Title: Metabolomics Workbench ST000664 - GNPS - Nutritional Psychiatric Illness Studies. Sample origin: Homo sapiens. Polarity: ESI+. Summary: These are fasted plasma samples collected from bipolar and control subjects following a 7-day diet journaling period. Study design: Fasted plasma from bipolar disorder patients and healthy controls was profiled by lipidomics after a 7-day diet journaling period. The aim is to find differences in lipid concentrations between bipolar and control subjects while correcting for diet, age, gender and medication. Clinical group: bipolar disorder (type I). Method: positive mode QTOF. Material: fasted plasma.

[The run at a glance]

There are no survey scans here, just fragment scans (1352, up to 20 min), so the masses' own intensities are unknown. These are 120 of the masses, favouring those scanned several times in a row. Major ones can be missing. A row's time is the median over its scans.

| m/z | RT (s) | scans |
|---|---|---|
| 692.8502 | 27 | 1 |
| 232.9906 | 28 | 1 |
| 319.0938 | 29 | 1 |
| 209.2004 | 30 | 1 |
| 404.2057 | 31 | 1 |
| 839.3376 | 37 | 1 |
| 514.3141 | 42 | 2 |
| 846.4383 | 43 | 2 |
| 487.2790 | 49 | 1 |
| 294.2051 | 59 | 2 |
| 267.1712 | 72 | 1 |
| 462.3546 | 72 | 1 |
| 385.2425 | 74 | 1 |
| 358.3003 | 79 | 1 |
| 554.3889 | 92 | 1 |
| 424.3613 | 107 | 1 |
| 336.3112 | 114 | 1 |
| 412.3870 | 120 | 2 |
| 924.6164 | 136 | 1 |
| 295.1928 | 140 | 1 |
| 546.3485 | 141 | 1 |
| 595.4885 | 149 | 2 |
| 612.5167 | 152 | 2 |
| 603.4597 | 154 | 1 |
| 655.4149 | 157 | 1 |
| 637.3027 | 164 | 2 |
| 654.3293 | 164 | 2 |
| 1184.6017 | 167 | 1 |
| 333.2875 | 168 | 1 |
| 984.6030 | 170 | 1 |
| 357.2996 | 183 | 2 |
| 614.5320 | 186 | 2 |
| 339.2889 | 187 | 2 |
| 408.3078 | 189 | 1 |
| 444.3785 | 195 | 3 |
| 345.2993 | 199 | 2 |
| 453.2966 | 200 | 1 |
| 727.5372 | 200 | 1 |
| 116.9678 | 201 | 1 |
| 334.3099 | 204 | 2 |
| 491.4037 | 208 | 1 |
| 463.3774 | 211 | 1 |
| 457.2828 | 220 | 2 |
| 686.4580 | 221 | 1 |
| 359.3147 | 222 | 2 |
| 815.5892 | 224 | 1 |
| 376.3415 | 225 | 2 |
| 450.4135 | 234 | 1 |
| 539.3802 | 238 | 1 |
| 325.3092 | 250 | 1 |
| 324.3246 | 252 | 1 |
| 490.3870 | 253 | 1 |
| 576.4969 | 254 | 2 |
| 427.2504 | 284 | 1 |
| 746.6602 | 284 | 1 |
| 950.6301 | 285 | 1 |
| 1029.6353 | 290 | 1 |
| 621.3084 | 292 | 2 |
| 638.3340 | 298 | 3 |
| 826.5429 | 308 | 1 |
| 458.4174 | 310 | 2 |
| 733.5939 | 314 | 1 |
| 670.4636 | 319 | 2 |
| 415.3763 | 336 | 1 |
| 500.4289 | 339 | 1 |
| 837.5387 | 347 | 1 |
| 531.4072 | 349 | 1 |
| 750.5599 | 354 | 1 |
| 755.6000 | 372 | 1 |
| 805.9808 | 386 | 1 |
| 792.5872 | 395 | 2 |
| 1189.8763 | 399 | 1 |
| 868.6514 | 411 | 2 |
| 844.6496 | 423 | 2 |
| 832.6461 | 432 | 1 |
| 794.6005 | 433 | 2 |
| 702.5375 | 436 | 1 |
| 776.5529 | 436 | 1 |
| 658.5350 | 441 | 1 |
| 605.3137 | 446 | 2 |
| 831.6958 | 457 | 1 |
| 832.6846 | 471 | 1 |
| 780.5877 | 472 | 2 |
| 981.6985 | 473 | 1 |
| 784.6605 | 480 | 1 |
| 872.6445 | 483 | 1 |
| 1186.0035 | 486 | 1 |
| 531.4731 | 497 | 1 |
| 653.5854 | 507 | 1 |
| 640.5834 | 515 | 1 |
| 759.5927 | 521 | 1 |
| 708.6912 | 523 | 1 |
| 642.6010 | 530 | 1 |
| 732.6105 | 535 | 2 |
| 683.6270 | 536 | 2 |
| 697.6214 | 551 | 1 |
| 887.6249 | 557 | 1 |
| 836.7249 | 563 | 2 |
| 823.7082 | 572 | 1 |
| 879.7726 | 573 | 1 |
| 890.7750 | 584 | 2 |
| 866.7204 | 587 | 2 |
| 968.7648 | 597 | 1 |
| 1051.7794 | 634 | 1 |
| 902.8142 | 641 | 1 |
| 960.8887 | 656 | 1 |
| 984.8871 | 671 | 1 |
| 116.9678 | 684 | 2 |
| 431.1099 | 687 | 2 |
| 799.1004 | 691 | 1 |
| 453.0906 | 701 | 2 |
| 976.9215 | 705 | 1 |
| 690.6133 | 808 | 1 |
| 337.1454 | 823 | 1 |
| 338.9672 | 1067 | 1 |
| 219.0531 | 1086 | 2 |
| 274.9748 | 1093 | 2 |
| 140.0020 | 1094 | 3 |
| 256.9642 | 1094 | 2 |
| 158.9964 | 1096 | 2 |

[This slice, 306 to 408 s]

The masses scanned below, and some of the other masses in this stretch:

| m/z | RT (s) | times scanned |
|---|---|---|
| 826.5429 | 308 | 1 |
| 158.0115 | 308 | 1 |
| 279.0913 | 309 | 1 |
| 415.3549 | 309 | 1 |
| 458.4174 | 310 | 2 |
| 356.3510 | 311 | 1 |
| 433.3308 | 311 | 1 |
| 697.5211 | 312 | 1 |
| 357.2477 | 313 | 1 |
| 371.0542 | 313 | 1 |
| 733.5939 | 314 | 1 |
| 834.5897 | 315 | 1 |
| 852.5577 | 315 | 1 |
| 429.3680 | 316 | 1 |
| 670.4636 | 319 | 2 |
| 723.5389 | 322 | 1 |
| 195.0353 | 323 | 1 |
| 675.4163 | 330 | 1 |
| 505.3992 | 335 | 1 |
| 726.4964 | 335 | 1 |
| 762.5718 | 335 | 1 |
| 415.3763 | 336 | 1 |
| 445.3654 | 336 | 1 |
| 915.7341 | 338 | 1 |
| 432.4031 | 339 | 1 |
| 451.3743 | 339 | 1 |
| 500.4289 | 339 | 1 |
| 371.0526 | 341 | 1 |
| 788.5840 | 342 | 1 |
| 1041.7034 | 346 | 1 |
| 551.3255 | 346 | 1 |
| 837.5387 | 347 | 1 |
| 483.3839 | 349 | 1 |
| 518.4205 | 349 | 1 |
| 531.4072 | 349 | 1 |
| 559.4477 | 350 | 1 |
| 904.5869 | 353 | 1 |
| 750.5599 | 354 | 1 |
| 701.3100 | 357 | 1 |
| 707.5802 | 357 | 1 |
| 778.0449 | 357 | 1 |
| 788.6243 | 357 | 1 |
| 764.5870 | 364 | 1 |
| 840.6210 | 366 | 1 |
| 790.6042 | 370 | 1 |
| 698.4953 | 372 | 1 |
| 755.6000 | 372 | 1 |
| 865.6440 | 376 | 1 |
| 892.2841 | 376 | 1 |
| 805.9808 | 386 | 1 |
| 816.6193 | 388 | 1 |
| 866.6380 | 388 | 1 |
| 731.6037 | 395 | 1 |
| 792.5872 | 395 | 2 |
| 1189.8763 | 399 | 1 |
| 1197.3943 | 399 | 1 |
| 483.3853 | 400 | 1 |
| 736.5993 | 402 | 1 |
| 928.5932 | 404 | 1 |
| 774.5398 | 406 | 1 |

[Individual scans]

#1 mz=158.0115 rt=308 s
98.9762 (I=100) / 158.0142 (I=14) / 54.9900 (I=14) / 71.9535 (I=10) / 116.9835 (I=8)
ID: Reads as inorganic or metal-containing ion.

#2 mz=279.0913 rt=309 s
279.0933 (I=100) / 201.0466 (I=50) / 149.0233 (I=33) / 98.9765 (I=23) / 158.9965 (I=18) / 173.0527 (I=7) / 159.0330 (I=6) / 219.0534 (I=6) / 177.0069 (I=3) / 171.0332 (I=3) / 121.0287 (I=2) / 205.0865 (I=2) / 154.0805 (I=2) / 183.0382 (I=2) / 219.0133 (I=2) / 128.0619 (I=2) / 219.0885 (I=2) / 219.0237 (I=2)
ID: Triphenylphosphine oxide, O=P(c1ccccc1)(c1ccccc1)c1ccccc1 or a close isomer (C18H15OP, [M+H]+).

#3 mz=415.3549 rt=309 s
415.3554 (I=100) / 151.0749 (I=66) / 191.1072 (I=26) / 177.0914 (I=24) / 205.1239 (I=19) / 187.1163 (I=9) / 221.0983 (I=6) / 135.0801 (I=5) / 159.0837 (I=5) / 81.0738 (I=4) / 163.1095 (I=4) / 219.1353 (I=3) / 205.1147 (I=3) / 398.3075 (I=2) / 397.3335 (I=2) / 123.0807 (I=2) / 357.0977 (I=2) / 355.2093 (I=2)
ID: Tentative composition C28H47O2+. Class: Prenol lipids.
Candidates for C28H46O2 [M+H]+, with the chance of each:
CC(C)=CCCC(C)CCCC(C)CCCC1(C)CCc2cc(O)c(C)c(C)c2O1, p=0.28
CC(C)=CCCC(C)CCCC(C)CCCC1(C)CCc2c(C)c(O)cc(C)c2O1, p=0.13
none of these, p=0.59
Peak assignments:
415.3554 = C28H47O2+ (precursor)
205.1239 = C13H17O2+
191.1072 = C12H15O2+
177.0914 = C11H13O2+
151.0749 = C9H11O2+
135.0801 = C9H11O+

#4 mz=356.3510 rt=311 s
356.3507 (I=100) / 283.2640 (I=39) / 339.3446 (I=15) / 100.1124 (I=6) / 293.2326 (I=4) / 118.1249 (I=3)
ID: Tentative composition C22H46NO2+.
Candidates for C22H45NO2 [M+H]+, with the chance of each:
2-(diethylamino)ethyl hexadecanoate, CCCCCCCCCCCCCCCC(=O)OCCN(CC)CC, p=0.11
CCCCCCCCCCCCCCCC(=O)OCCNCC(C)C (in silico), p=0.03
none of these, p=0.86
Peak assignments:
356.3507 = C22H46NO2+ (precursor)
283.2640 = C18H35O2+
100.1124 = C6H14N+

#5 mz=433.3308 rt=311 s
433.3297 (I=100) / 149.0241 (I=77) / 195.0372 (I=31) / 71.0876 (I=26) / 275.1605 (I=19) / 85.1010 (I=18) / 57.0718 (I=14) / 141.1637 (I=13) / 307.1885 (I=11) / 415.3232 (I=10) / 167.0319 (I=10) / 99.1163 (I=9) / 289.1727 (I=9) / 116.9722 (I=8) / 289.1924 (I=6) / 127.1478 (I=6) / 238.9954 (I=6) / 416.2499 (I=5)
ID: Likely formula C27H44O4 ([M+H]+, ion C27H45O4+). This scan alone may not settle the call.
Candidates for C27H44O4 [M+H]+, with the chance of each:
2-O-decyl 1-O-nonyl benzene-1,2-dicarboxylate, CCCCCCCCCCOC(=O)c1ccccc1C(=O)OCCCCCCCCC, p=0.06
C=CC(C)(C)OC(=O)C(C)C1CCC2C3C(O)CC4CC(O)CCC4(C)C3CCC12C, p=0.04
none of these, p=0.90
Peak assignments:
433.3297 = C27H45O4+ (precursor)
415.3232 = C27H43O3+
149.0241 = C8H5O3+
141.1637 = C10H21+
127.1478 = C9H19+
99.1163 = C7H15+
85.1010 = C6H13+

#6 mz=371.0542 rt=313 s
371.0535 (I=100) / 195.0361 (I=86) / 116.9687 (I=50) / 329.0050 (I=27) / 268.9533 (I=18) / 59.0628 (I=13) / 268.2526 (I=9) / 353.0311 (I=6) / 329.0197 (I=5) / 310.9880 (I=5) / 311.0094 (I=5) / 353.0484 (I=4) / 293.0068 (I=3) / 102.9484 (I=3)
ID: Reads as metal adduct ion. This scan alone may not settle the call.

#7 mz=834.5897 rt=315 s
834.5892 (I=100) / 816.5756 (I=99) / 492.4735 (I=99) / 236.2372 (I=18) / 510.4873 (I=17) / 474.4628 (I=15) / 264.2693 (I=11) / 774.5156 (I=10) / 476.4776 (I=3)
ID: The ion is C44H84NO13+.

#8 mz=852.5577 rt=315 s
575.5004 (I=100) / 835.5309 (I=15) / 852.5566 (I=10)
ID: The ion is C43H83NO13P+. This scan alone may not settle the call.

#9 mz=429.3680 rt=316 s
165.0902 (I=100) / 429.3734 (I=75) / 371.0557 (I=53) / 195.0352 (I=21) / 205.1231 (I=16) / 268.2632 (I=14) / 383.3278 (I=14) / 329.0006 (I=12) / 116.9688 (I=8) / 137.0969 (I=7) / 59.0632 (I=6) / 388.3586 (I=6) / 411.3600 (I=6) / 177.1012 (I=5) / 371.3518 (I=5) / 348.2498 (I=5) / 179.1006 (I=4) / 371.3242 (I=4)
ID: Tentative composition C29H49O2+. This scan alone may not settle the call.

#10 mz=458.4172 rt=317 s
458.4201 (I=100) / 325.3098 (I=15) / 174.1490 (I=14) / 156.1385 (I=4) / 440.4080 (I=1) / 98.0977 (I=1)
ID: Likely formula C27H55NO4 ([M+H]+, ion C27H56NO4+). Class: Fatty Acyls. This scan alone may not settle the call.
Peak assignments:
458.4201 = C27H56NO4+ (precursor)
440.4080 = C27H54NO3+
325.3098 = C21H41O2+
174.1490 = C9H20NO2+
156.1385 = C9H18NO+

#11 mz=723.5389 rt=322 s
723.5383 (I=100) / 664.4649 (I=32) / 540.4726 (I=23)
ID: Tentatively the lipid SM 34:2;O2 (C39H77N2O6P, [M+Na]+).
Peak assignments:
723.5383 = C39H77N2NaO6P+ (precursor)
664.4649 = C36H68NNaO6P+

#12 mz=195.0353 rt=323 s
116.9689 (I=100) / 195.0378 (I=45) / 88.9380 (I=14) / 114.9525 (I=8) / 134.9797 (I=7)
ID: Reads as inorganic or metal-containing ion.

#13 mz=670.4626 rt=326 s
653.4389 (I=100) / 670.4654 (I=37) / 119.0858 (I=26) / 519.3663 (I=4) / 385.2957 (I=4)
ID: Likely formula C40H60O7 ([M+NH4]+, ion C40H64NO7+).
Peak assignments:
670.4654 = C40H64NO7+ (precursor)
653.4389 = C40H61O7+
519.3663 = C31H51O6+
119.0858 = C9H11+

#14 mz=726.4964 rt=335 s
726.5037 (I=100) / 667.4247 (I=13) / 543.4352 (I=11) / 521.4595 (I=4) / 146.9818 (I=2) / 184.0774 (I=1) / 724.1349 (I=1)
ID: The ion is C38H74NNaO8P+. Class: Glycerophospholipids.
Peak assignments:
726.5037 = C38H74NNaO8P+ (precursor)
521.4595 = C33H61O4+
146.9818 = C2H5NaO4P+

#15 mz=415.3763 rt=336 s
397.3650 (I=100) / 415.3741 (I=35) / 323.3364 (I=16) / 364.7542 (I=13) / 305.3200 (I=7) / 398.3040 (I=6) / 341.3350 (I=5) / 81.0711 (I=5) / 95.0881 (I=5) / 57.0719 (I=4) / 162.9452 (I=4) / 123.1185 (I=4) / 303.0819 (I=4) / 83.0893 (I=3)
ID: The ion is C25H51O4+. This scan alone may not settle the call.

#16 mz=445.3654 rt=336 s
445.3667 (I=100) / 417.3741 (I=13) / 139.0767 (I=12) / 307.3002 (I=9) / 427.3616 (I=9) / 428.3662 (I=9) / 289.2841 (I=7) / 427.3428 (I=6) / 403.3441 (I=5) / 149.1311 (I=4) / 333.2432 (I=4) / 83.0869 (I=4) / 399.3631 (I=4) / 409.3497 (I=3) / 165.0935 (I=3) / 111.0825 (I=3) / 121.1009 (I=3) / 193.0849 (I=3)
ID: The ion is C29H49O3+. This scan alone may not settle the call.

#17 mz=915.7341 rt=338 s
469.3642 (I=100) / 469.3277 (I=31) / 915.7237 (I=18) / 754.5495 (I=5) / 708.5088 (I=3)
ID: Tentative composition C58H100NaO6+. Another ion of the same compound would help confirm this.
Peak assignments:
469.3642 = C29H50NaO3+
469.3277 = C28H46NaO4+

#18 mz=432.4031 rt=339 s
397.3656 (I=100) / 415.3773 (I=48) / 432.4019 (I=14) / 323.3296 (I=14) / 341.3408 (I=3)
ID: The ion is C25H54NO4+. Another ion of the same compound would help confirm this.

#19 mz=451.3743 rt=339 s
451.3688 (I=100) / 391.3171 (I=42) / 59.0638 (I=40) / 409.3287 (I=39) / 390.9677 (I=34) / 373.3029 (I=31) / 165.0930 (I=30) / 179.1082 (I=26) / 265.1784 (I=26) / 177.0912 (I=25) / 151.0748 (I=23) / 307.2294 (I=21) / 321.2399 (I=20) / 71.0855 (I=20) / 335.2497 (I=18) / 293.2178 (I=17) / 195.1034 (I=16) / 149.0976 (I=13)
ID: Precursor loses C3H6 to 409.3287. Fragments with one fitting formula: 71.0855 C5H11+.

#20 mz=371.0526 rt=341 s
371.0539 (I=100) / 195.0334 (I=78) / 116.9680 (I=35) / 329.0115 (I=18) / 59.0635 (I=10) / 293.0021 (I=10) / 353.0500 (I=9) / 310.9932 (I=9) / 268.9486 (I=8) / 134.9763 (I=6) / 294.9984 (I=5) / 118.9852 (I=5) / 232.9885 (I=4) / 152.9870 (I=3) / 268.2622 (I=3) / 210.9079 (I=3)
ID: Reads as metal adduct ion.

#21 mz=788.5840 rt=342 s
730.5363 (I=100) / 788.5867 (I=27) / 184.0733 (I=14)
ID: Tentative composition C42H83N3O8P+.
Candidates for C42H82N3O8P [M+H]+, with the chance of each:
CCCCCCCCCCCCCCCC(=O)OCC(COP(=O)([O-])OCC[N+](C)(C)C)OC(=O)CCCCCCCCCCCCC1(CCCC)N=N1, p=0.14
CCCCCCCCCCCCCCCCCC(=O)OCC(COP(=O)([O-])OCC[N+](C)(C)C)OC(=O)CCCCCCCCCCC1(CCCC)N=N1, p=0.05
CCCCCCCCCCCCCCCCCC(=O)OCC(COP(=O)([O-])OCC[N+](C)(C)C)OC(=O)CCCCC1(CCCCCCCCCC)N=N1, p=0.03
none of these, p=0.78
Peak assignments:
788.5867 = C42H83N3O8P+ (precursor)
730.5363 = C40H77NO8P+
184.0733 = C5H15NO4P+

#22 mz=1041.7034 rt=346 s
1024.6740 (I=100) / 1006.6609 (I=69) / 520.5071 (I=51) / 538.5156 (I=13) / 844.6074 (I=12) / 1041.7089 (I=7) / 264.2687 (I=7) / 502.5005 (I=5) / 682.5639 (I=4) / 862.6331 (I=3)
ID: Likely formula C52H97NO18 ([M+NH4]+, ion C52H101N2O18+).

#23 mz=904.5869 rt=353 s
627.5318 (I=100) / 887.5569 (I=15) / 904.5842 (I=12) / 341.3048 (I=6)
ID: Tentative composition C47H87NO13P+. Another ion of the same compound would help confirm this.

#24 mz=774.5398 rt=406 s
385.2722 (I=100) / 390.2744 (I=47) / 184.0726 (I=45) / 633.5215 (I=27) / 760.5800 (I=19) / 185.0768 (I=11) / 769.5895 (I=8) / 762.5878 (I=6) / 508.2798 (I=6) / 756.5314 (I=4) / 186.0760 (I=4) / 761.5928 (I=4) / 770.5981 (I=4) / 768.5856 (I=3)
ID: The ion is C45H77NO7P+. Class: Glycerophospholipids. This scan alone may not settle the call.
Peak assignments:
756.5314 = C45H75NO6P+
184.0726 = C5H15NO4P+

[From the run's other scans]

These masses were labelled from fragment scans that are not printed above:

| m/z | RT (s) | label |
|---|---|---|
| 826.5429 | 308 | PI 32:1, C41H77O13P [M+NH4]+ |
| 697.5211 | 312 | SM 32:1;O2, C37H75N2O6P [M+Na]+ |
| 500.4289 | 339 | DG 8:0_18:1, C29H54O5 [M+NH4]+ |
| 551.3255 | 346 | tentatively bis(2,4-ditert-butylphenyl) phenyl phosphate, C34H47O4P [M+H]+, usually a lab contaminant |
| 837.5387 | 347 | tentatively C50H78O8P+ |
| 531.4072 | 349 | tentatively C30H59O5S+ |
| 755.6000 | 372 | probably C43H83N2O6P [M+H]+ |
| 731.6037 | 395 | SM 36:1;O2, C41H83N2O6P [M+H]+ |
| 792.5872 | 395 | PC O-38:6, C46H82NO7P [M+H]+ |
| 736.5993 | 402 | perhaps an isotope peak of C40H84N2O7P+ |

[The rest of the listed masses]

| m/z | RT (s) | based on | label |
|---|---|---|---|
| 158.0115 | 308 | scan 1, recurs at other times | probably an inorganic or metal-containing ion (perhaps background, or a peak's tail) |
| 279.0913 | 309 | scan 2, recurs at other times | likely Triphenylphosphine oxide or an isomer, C18H15OP [M+H]+, usually a lab contaminant (perhaps background, or a peak's tail) |
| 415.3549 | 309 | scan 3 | tentatively C28H47O2+ |
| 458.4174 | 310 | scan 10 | probably C27H55NO4 [M+H]+ |
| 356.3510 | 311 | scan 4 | tentatively C22H46NO2+ |
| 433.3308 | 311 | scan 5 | probably C27H44O4 [M+H]+ |
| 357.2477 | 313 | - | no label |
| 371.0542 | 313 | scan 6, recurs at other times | probably a metal adduct ion (perhaps background, or a peak's tail) |
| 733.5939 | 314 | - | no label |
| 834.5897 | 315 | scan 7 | probably C44H84NO13+ |
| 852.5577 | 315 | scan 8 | probably C43H83NO13P+ |
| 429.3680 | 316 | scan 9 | tentatively C29H49O2+ |
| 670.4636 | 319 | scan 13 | probably C40H60O7 [M+NH4]+ |
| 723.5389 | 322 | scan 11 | tentatively SM 34:2;O2, C39H77N2O6P [M+Na]+ |
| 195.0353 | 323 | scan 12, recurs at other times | probably an inorganic or metal-containing ion (perhaps background, or a peak's tail) |
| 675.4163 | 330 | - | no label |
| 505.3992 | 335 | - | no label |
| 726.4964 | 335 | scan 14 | C38H74NNaO8P+ |
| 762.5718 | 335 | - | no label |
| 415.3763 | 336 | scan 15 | probably C25H51O4+ |
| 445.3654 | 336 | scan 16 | probably C29H49O3+ |
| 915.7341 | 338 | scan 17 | tentatively C58H100NaO6+ |
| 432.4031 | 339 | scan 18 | probably C25H54NO4+ |
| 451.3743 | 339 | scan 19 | no label |
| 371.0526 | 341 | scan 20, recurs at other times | probably a metal adduct ion (perhaps background, or a peak's tail) |
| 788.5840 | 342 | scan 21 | tentatively C42H83N3O8P+ |
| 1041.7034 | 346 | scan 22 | probably C52H97NO18 [M+NH4]+ |
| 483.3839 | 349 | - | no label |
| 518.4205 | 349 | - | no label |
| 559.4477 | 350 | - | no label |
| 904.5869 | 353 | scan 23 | tentatively C47H87NO13P+ |
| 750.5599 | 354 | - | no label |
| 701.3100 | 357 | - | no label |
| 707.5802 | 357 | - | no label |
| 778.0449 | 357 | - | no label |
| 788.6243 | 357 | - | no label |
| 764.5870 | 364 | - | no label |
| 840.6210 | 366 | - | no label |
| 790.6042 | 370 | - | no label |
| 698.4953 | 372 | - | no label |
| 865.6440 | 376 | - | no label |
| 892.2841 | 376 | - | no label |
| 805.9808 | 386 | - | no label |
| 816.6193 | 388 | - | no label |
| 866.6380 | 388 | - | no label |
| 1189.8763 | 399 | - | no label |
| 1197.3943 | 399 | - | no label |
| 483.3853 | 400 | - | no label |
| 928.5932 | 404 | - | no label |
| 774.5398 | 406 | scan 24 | probably C45H77NO7P+ |